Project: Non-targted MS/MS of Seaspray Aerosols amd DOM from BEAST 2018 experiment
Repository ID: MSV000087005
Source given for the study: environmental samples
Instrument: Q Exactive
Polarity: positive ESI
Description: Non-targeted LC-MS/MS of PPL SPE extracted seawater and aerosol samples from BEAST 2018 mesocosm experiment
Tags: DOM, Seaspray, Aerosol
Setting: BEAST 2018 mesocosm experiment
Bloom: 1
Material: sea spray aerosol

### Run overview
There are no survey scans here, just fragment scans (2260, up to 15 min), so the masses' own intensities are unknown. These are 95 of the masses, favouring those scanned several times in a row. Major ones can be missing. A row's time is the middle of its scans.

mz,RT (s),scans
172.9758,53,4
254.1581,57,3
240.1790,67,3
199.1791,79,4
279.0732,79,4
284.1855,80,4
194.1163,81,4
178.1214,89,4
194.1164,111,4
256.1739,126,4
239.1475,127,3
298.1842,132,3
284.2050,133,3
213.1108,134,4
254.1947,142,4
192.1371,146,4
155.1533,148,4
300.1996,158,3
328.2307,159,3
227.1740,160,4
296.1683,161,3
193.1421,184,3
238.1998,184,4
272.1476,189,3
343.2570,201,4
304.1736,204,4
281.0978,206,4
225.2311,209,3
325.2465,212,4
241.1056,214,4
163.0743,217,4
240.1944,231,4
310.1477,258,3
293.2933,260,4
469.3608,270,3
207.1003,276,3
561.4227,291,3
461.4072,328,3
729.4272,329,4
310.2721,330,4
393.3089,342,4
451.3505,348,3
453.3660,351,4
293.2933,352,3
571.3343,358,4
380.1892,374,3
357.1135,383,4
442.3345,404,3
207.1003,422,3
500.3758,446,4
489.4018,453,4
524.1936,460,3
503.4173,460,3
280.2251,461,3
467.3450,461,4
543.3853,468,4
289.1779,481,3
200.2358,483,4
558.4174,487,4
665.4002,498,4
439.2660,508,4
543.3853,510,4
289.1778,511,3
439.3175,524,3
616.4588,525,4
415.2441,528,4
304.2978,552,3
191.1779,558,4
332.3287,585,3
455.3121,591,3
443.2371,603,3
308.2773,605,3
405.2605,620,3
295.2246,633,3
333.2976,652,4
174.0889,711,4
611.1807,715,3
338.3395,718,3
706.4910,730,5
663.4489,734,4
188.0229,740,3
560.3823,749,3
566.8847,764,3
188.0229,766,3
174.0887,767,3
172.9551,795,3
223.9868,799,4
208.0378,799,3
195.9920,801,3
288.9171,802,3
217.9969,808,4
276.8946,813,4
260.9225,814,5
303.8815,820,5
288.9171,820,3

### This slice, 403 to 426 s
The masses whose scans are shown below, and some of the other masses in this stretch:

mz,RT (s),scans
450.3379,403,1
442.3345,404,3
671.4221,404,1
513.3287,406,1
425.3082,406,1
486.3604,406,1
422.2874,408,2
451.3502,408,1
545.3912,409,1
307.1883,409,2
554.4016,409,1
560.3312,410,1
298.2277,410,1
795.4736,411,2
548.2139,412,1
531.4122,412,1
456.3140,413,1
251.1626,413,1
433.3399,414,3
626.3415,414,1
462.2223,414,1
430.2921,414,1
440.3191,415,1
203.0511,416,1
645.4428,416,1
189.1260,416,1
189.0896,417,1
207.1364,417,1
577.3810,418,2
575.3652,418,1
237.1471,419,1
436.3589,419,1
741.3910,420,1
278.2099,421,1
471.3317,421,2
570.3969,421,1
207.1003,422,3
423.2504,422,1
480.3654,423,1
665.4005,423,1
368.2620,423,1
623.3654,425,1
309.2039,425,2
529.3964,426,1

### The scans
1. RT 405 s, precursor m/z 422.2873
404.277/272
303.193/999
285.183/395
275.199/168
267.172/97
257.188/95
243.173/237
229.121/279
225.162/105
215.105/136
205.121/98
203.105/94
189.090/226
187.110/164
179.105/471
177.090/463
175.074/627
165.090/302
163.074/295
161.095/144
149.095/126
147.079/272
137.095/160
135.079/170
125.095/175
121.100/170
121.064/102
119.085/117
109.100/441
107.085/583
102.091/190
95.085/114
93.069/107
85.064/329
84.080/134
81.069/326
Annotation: Ion formula C24H40NO5+; adduct and structure open. (p = 0.94).
Peaks: 404.277 C24H38NO4+ loss of H2O | 303.193 C19H27O3+ | 275.199 C18H27O2+ | 257.188 C18H25O+ | 243.173 C17H23O+ | 229.121 C15H17O2+ | 225.162 C17H21+ | 215.105 C14H15O2+ | 205.121 C13H17O2+ | 203.105 C13H15O2+ | 189.090 C12H13O2+ | 187.110 C13H15O+ | 179.105 C11H15O2+ | 177.090 C11H13O2+ | 175.074 C11H11O2+ | 165.090 C10H13O2+ | 163.074 C10H11O2+ | 161.095 C11H13O+ | 149.095 C10H13O+ | 147.079 C10H11O+ | 137.095 C9H13O+ | 135.079 C9H11O+ | 125.095 C8H13O+ | 121.100 C9H13+ | 121.064 C8H9O+ | 119.085 C9H11+ | 109.100 C8H13+ | 107.085 C8H11+ | 102.091 C5H12NO+ | 95.085 C7H11+ | 93.069 C7H9+ | 85.064 C5H9O+ | 84.080 C5H10N+ | 81.069 C6H9+

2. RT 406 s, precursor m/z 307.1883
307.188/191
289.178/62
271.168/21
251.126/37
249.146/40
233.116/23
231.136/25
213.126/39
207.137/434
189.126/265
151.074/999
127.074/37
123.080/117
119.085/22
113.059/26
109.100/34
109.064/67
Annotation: Ion formula C18H27O4+; adduct and structure open. (p = 0.97).
Peaks: 307.188 precursor | 289.178 C18H25O3+ loss of H2O | 207.137 C13H19O2+ | 189.126 C13H17O+ | 151.074 C9H11O2+ | 123.080 C8H11O+ | 109.064 C7H9O+

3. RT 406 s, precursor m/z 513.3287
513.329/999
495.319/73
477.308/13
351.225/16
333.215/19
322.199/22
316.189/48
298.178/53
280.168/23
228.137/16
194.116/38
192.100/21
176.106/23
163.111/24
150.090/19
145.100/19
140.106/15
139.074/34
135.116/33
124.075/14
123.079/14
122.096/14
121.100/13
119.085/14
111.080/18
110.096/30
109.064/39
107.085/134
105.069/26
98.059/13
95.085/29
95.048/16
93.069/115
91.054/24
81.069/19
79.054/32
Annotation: Ion formula C30H45N2O5+; adduct and structure open. (p = 1.00).
Peaks: 513.329 precursor | 495.319 C30H43N2O4+ loss of H2O | 477.308 C30H41N2O3+ loss of 2 H2O | 351.225 C19H31N2O4+ | 333.215 C19H29N2O3+ | 322.199 C18H28NO4+ | 316.189 C19H26NO3+ | 298.178 C19H24NO2+ | 280.168 C19H22NO+ | 228.137 C15H18NO+ | 194.116 C11H16NO2+ | 192.100 C11H14NO2+ | 176.106 C11H14NO+ | 163.111 C11H15O+ | 150.090 C9H12NO+ | 145.100 C11H13+ | 140.106 C8H14NO+ | 139.074 C8H11O2+ | 135.116 C10H15+ | 124.075 C7H10NO+ | 123.079 C8H11O+ | 122.096 C8H12N+ | 121.100 C9H13+ | 119.085 C9H11+ | 111.080 C7H11O+ | 110.096 C7H12N+ | 109.064 C7H9O+ | 107.085 C8H11+ | 105.069 C8H9+ | 98.059 C5H8NO+ | 95.085 C7H11+ | 95.048 C6H7O+ | 93.069 C7H9+ | 91.054 C7H7+ | 81.069 C6H9+ | 79.054 C6H7+

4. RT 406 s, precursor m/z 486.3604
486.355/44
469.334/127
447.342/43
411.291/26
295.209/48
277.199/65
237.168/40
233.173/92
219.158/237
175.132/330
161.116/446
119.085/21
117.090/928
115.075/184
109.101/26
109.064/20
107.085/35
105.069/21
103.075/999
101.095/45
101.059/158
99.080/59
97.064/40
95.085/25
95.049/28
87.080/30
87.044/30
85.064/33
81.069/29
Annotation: Likely formula C23H48O9 ([M+NH4]+, ion C23H52NO9+). (p = 0.98).
Peaks: 486.355 precursor | 469.334 C23H49O9+ loss of NH3 | 295.209 C14H31O6+ | 233.173 C12H25O4+ | 219.158 C11H23O4+ | 175.132 C9H19O3+ | 161.116 C8H17O3+ | 117.090 C6H13O2+ | 115.075 C6H11O2+ | 103.075 C5H11O2+ | 101.095 C6H13O+ | 101.059 C5H9O2+ | 99.080 C6H11O+

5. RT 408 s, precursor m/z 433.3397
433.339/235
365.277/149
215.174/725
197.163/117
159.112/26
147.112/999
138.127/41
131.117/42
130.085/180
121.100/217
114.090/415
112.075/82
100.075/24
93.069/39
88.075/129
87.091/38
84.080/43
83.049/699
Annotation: Neutral losses: C5H8 to 365.277. Tentative formulas, best first: C26H45N2O3+, score 0.88. The first would be C26H44N2O3 as [M+H]+. Under C26H45N2O3+: peaks explained: 365.277 C21H37N2O3+, 215.174 C11H23N2O2+, 197.163 C11H21N2O+, 147.112 C6H15N2O2+, 138.127 C9H16N+, 131.117 C6H15N2O+, 130.085 C6H12NO2+, 121.100 C9H13+, 114.090 C6H12NO+, 112.075 C6H10NO+, 88.075 C4H10NO+, 84.080 C5H10N+, 83.049 C5H7O+. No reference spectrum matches.

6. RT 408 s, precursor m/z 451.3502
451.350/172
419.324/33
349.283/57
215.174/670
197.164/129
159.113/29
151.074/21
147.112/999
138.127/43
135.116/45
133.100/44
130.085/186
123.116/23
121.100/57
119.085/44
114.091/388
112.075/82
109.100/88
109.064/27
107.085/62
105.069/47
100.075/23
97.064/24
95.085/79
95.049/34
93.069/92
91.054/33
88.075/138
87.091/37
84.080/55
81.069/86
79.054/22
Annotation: Ion formula probably C26H47N2O4+. (p = 0.61).
Peaks: 451.350 precursor | 349.283 C21H37N2O2+ | 215.174 C11H23N2O2+ | 197.164 C11H21N2O+ | 147.112 C6H15N2O2+ | 138.127 C9H16N+ | 135.116 C10H15+ | 133.100 C10H13+ | 130.085 C6H12NO2+ | 121.100 C9H13+ | 119.085 C9H11+ | 114.091 C6H12NO+ | 112.075 C6H10NO+ | 109.100 C8H13+ | 107.085 C8H11+ | 105.069 C8H9+ | 95.085 C7H11+ | 93.069 C7H9+ | 88.075 C4H10NO+ | 84.080 C5H10N+ | 81.069 C6H9+

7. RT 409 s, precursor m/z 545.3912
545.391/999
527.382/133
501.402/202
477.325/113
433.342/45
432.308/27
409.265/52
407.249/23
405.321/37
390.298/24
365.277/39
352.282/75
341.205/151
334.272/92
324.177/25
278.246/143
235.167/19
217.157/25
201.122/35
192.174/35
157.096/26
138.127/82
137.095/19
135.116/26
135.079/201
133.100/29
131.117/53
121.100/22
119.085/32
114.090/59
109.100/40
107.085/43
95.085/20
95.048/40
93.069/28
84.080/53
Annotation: Ion formula probably C32H53N2O5+. (p = 0.79).
Peaks: 545.391 precursor | 527.382 C32H51N2O4+ loss of H2O | 501.402 C31H53N2O3+ loss of CO2 | 432.308 C26H42NO4+ | 405.321 C25H43NO3+• | 390.298 C24H40NO3+ | 365.277 C21H37N2O3+ | 352.282 C21H38NO3+ | 341.205 C17H29N2O5+ | 334.272 C21H36NO2+ | 324.177 C17H26NO5+ | 278.246 C18H32NO+ | 235.167 C15H23O2+ | 217.157 C15H21O+ | 201.122 C9H17N2O3+ | 192.174 C13H22N+ | 157.096 C7H13N2O2+ | 138.127 C9H16N+ | 137.095 C9H13O+ | 135.116 C10H15+ | 135.079 C9H11O+ | 133.100 C10H13+ | 131.117 C6H15N2O+ | 121.100 C9H13+ | 119.085 C9H11+ | 114.090 C6H12NO+ | 109.100 C8H13+ | 107.085 C8H11+ | 95.085 C7H11+ | 95.048 C6H7O+ | 93.069 C7H9+ | 84.080 C5H10N+

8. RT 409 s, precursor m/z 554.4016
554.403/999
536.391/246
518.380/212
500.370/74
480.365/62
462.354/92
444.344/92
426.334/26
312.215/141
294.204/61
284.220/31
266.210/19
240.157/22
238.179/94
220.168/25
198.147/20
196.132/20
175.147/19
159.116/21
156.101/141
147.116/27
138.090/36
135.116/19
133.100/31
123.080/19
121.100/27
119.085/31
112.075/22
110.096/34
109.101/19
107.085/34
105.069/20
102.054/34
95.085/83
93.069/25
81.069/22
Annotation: Likely formula C31H55NO7 ([M+H]+, ion C31H56NO7+). (p = 0.89).
Peaks: 554.403 precursor | 536.391 C31H54NO6+ loss of H2O | 518.380 C31H52NO5+ loss of 2 H2O | 500.370 C31H50NO4+ loss of 3 H2O | 480.365 C28H50NO5+ loss of C3H6O2 | 462.354 C28H48NO4+ loss of C3H8O3 | 444.344 C28H46NO3+ | 426.334 C28H44NO2+ | 312.215 C17H30NO4+ | 294.204 C17H28NO3+ | 284.220 C16H30NO3+ | 266.210 C16H28NO2+ | 240.157 C13H22NO3+ | 238.179 C14H24NO2+ | 220.168 C14H22NO+ | 198.147 C11H20NO2+ | 196.132 C11H18NO2+ | 175.147 C13H19+ | 159.116 C12H15+ | 156.101 C8H14NO2+ | 147.116 C11H15+ | 138.090 C8H12NO+ | 135.116 C10H15+ | 133.100 C10H13+ | 123.080 C8H11O+ | 121.100 C9H13+ | 119.085 C9H11+ | 112.075 C6H10NO+ | 110.096 C7H12N+ | 109.101 C8H13+ | 107.085 C8H11+ | 105.069 C8H9+ | 102.054 C4H8NO2+ | 95.085 C7H11+ | 93.069 C7H9+ | 81.069 C6H9+

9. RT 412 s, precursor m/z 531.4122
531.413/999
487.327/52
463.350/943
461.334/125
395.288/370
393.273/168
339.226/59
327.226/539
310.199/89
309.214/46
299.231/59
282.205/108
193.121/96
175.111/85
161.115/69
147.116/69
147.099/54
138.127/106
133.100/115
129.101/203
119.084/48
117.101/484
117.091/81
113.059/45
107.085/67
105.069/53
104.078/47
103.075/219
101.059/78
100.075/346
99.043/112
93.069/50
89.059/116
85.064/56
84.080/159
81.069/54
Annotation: Neutral losses: C5H8 to 463.350. Tentative formulas, best first: C32H55N2O4+, score 0.87. Under C32H55N2O4+: assigned ions: 463.350 C27H47N2O4+, 461.334 C27H45N2O4+, 395.288 C22H39N2O4+, 393.273 C22H37N2O4+, 339.226 C18H31N2O4+, 327.226 C17H31N2O4+, 310.199 C17H28NO4+, 299.231 C16H31N2O3+, 282.205 C16H28NO3+, 193.121 C12H17O2+, 175.111 C12H15O+, 161.115 C8H17O3+, 147.116 C11H15+, 138.127 C9H16N+, 133.100 C10H13+, 129.101 C6H13N2O+, 119.084 C9H11+, 117.101 C5H13N2O+, 117.091 C6H13O2+, 113.059 C6H9O2+, 107.085 C8H11+, 105.069 C8H9+, 103.075 C5H11O2+, 101.059 C5H9O2+, 100.075 C5H10NO+, 99.043 C5H7O2+, 93.069 C7H9+, 85.064 C5H9O+, 84.080 C5H10N+, 81.069 C6H9+. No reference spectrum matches.

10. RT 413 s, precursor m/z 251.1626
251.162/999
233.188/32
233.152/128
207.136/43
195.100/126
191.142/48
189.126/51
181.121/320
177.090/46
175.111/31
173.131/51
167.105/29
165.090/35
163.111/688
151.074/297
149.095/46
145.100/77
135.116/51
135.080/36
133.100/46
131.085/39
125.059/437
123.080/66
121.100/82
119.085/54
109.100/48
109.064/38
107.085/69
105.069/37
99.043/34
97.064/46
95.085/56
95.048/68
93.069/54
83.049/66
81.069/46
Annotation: Likely formula C15H22O3 ([M+H]+, ion C15H23O3+). (p = 0.88).
Peaks: 251.162 precursor | 233.152 C15H21O2+ loss of H2O | 207.136 C13H19O2+ loss of C2H4O | 195.100 C11H15O3+ loss of C4H8 | 191.142 C13H19O+ loss of C2H4O2 | 189.126 C13H17O+ loss of C2H6O2 | 181.121 C11H17O2+ loss of C4H6O | 177.090 C11H13O2+ loss of C4H10O | 175.111 C12H15O+ loss of C3H8O2 | 173.131 C13H17+ loss of C2H6O3 | 167.105 C10H15O2+ loss of C5H8O | 165.090 C10H13O2+ loss of C5H10O | 163.111 C11H15O+ loss of C4H8O2 | 151.074 C9H11O2+ | 149.095 C10H13O+ | 145.100 C11H13+ | 135.116 C10H15+ | 135.080 C9H11O+ | 133.100 C10H13+ | 131.085 C10H11+ | 125.059 C7H9O2+ | 123.080 C8H11O+ | 121.100 C9H13+ | 119.085 C9H11+ | 109.100 C8H13+ | 109.064 C7H9O+ | 107.085 C8H11+ | 105.069 C8H9+ | 99.043 C5H7O2+ | 97.064 C6H9O+ | 95.085 C7H11+ | 95.048 C6H7O+ | 93.069 C7H9+ | 83.049 C5H7O+ | 81.069 C6H9+

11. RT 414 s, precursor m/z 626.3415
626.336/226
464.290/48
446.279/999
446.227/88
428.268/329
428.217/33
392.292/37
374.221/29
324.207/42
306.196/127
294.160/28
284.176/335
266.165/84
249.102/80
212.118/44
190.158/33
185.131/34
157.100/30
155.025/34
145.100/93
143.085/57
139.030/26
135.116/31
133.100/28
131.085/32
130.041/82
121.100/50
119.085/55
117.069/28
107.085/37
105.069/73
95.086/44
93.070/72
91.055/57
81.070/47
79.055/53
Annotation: Neutral losses: C6H12O6 to 446.279. Small ions: 145.100 C11H13+, 143.085 C11H11+, 119.085 C9H11+, 105.069 C8H9+. No confident formula. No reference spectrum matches.

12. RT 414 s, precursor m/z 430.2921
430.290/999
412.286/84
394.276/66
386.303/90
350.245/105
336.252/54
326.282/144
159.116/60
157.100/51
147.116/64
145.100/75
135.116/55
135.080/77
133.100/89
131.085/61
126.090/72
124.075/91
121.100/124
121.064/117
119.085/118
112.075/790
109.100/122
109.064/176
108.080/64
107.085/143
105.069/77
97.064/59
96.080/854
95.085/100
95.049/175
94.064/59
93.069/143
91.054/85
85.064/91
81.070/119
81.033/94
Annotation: Ion formula C26H40NO4+; adduct and structure open. (p = 1.00).
Peaks: 430.290 precursor | 386.303 C25H40NO2+ loss of CO2 | 350.245 C24H32NO+ | 336.252 C20H34NO3+ loss of C6H6O | 326.282 C23H36N+ | 159.116 C12H15+ | 157.100 C12H13+ | 147.116 C11H15+ | 145.100 C11H13+ | 135.116 C10H15+ | 135.080 C9H11O+ | 133.100 C10H13+ | 131.085 C10H11+ | 126.090 C7H12NO+ | 124.075 C7H10NO+ | 121.100 C9H13+ | 121.064 C8H9O+ | 119.085 C9H11+ | 112.075 C6H10NO+ | 109.100 C8H13+ | 109.064 C7H9O+ | 108.080 C7H10N+ | 107.085 C8H11+ | 105.069 C8H9+ | 97.064 C6H9O+ | 96.080 C6H10N+ | 95.085 C7H11+ | 95.049 C6H7O+ | 94.064 C6H8N+ | 93.069 C7H9+ | 91.054 C7H7+ | 85.064 C5H9O+ | 81.070 C6H9+ | 81.033 C5H5O+

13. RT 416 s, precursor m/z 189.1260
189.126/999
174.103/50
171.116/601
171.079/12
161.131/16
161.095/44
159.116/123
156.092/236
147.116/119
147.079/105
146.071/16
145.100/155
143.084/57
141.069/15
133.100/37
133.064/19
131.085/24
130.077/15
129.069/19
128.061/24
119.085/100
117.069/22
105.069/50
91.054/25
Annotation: Ion formula C13H17O+; adduct and structure open. (p = 1.00).
Peaks: 189.126 precursor | 171.116 C13H15+ loss of H2O | 161.095 C11H13O+ loss of C2H4 | 159.116 C12H15+ loss of CH2O | 156.092 C12H12+• | 147.116 C11H15+ loss of C2H2O | 147.079 C10H11O+ loss of C3H6 | 145.100 C11H13+ loss of C2H4O | 143.084 C11H11+ loss of C2H6O | 133.100 C10H13+ loss of C3H4O | 131.085 C10H11+ loss of C3H6O | 119.085 C9H11+ loss of C4H6O | 105.069 C8H9+ loss of C5H8O | 91.054 C7H7+ loss of C6H10O

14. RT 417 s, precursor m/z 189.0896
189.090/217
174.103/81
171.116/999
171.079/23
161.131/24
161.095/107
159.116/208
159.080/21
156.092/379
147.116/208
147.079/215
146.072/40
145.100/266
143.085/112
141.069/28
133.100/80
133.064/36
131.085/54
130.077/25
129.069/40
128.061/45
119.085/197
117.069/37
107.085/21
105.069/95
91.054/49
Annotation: Ion formula C12H13O2+; adduct and structure open.

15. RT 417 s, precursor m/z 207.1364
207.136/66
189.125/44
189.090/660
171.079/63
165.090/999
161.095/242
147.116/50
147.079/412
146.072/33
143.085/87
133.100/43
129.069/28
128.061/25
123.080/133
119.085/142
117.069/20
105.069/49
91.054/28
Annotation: Ion formula probably C13H19O2+. This scan alone may not settle the call. (p = 0.84).
Peaks: 207.136 precursor | 165.090 C10H13O2+ loss of C3H6 | 161.095 C11H13O+ loss of C2H6O | 147.116 C11H15+ loss of C2H4O2 | 147.079 C10H11O+ loss of C3H8O | 143.085 C11H11+ | 133.100 C10H13+ loss of C3H6O2 | 123.080 C8H11O+ loss of C5H8O | 119.085 C9H11+ loss of C4H8O2 | 105.069 C8H9+
Ranked candidates for C13H18O2 [M+H]+: 0.04 CC1=CCC2(O1)C(C)=CC(=O)CC2(C)C | 0.03 4-Oxo-b-ionone, CC(=O)C=CC1=C(C)C(=O)CCC1(C)C | 0.03 3,5,5-trimethyl-4-[(E)-3-oxobut-1-enyl]cyclohex-2-en-1-one, CC(=O)C=CC1C(C)=CC(=O)CC1(C)C | 0.90 something else

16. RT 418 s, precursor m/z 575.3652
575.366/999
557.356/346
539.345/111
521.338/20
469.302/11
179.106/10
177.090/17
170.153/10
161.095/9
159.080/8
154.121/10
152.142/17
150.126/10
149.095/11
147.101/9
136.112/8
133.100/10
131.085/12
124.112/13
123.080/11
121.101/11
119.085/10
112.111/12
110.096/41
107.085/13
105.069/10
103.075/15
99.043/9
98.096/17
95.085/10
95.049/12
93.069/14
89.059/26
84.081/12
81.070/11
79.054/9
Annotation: Ion formula probably C32H51N2O7+. (p = 0.81).
Peaks: 575.366 precursor | 557.356 C32H49N2O6+ loss of H2O | 539.345 C32H47N2O5+ loss of 2 H2O | 177.090 C11H13O2+ | 152.142 C10H18N+ | 110.096 C7H12N+ | 103.075 C5H11O2+ | 98.096 C6H12N+ | 93.069 C7H9+

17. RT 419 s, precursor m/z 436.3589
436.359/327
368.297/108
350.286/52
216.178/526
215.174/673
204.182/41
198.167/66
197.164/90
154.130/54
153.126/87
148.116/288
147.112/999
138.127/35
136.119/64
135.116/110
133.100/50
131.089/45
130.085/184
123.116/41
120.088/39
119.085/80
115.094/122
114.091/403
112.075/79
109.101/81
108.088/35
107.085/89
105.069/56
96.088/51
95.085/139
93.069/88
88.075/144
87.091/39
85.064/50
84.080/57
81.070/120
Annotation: Neutral losses: C5H8 to 368.297. Small ions: 153.126 C10H17O+, 147.112 C6H15N2O2+, 135.116 C10H15+, 133.100 C10H13+, 130.085 C6H12NO2+, 119.085 C9H11+, 114.091 C6H12NO+, 112.075 C6H10NO+, 109.101 C8H13+, 107.085 C8H11+, 105.069 C8H9+, 95.085 C7H11+, 93.069 C7H9+, 88.075 C4H10NO+, 85.064 C5H9O+, 84.080 C5H10N+, 81.070 C6H9+. No confident formula. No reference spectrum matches.

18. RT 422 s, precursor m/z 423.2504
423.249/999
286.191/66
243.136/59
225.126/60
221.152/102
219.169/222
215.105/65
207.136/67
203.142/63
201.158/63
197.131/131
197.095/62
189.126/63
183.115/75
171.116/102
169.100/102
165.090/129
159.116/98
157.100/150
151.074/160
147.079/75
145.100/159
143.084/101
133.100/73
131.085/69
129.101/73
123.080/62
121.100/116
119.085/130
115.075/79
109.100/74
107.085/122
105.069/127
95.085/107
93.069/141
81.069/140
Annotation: Small ions: 171.116 C13H15+, 169.100 C13H13+, 165.090 C10H13O2+, 159.116 C12H15+, 157.100 C12H13+, 151.074 C9H11O2+, 145.100 C11H13+, 143.084 C11H11+, 133.100 C10H13+, 131.085 C10H11+, 129.101 C6H13N2O+, 123.080 C8H11O+, 121.100 C9H13+, 119.085 C9H11+, 115.075 C6H11O2+, 109.100 C8H13+, 107.085 C8H11+, 105.069 C8H9+, 95.085 C7H11+, 93.069 C7H9+, 81.069 C6H9+. No confident formula. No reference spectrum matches.

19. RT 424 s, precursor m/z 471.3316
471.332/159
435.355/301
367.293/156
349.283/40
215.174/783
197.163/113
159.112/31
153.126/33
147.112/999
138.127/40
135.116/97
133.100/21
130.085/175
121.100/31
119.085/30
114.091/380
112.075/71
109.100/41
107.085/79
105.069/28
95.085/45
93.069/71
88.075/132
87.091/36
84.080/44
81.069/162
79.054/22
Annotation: Neutral losses: HCl to 435.355. Small ions: 147.112 C6H15N2O2+, 135.116 C10H15+, 130.085 C6H12NO2+, 114.091 C6H12NO+, 112.075 C6H10NO+, 107.085 C8H11+, 93.069 C7H9+, 88.075 C4H10NO+, 81.069 C6H9+. No confident formula. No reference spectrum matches.

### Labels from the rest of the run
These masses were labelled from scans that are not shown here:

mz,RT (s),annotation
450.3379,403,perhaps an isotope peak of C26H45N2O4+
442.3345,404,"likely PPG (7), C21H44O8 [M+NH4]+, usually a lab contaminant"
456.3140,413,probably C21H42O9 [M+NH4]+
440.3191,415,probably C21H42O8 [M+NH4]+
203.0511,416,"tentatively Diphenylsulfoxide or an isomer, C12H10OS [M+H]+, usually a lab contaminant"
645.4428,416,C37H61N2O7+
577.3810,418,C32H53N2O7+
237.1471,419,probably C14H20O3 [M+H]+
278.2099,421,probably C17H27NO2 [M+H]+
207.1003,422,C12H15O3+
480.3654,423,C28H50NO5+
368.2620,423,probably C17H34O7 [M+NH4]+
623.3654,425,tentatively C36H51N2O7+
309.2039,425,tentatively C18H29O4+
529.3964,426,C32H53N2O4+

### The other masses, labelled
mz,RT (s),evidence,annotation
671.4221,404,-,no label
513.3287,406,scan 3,C30H45N2O5+
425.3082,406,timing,"probably [M+H]+ of the molecule that gives 442.3345 (likely PPG (7)), usually a lab contaminant"
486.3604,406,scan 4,probably C23H48O9 [M+NH4]+
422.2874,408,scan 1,C24H40NO5+
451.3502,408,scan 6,tentatively C26H47N2O4+
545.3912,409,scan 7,tentatively C32H53N2O5+
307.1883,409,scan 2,C18H27O4+
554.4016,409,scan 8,probably C31H55NO7 [M+H]+
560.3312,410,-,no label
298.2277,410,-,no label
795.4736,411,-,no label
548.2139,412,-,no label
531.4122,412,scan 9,no label
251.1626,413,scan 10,probably C15H22O3 [M+H]+
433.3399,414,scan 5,no label
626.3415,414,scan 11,no label
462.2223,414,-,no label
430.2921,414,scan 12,C26H40NO4+
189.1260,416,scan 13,C13H17O+
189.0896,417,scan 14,probably C12H13O2+
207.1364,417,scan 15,tentatively C13H19O2+
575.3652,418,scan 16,tentatively C32H51N2O7+
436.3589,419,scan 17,no label
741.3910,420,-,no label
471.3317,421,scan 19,no label
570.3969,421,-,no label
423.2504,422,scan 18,no label
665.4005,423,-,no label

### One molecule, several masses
- At 404 s, 2 masses probably come from one molecule, likely PPG (7) (C21H44O8), usually a lab contaminant: 442.3345 [M+NH4]+ and 425.3082 [M+H]+.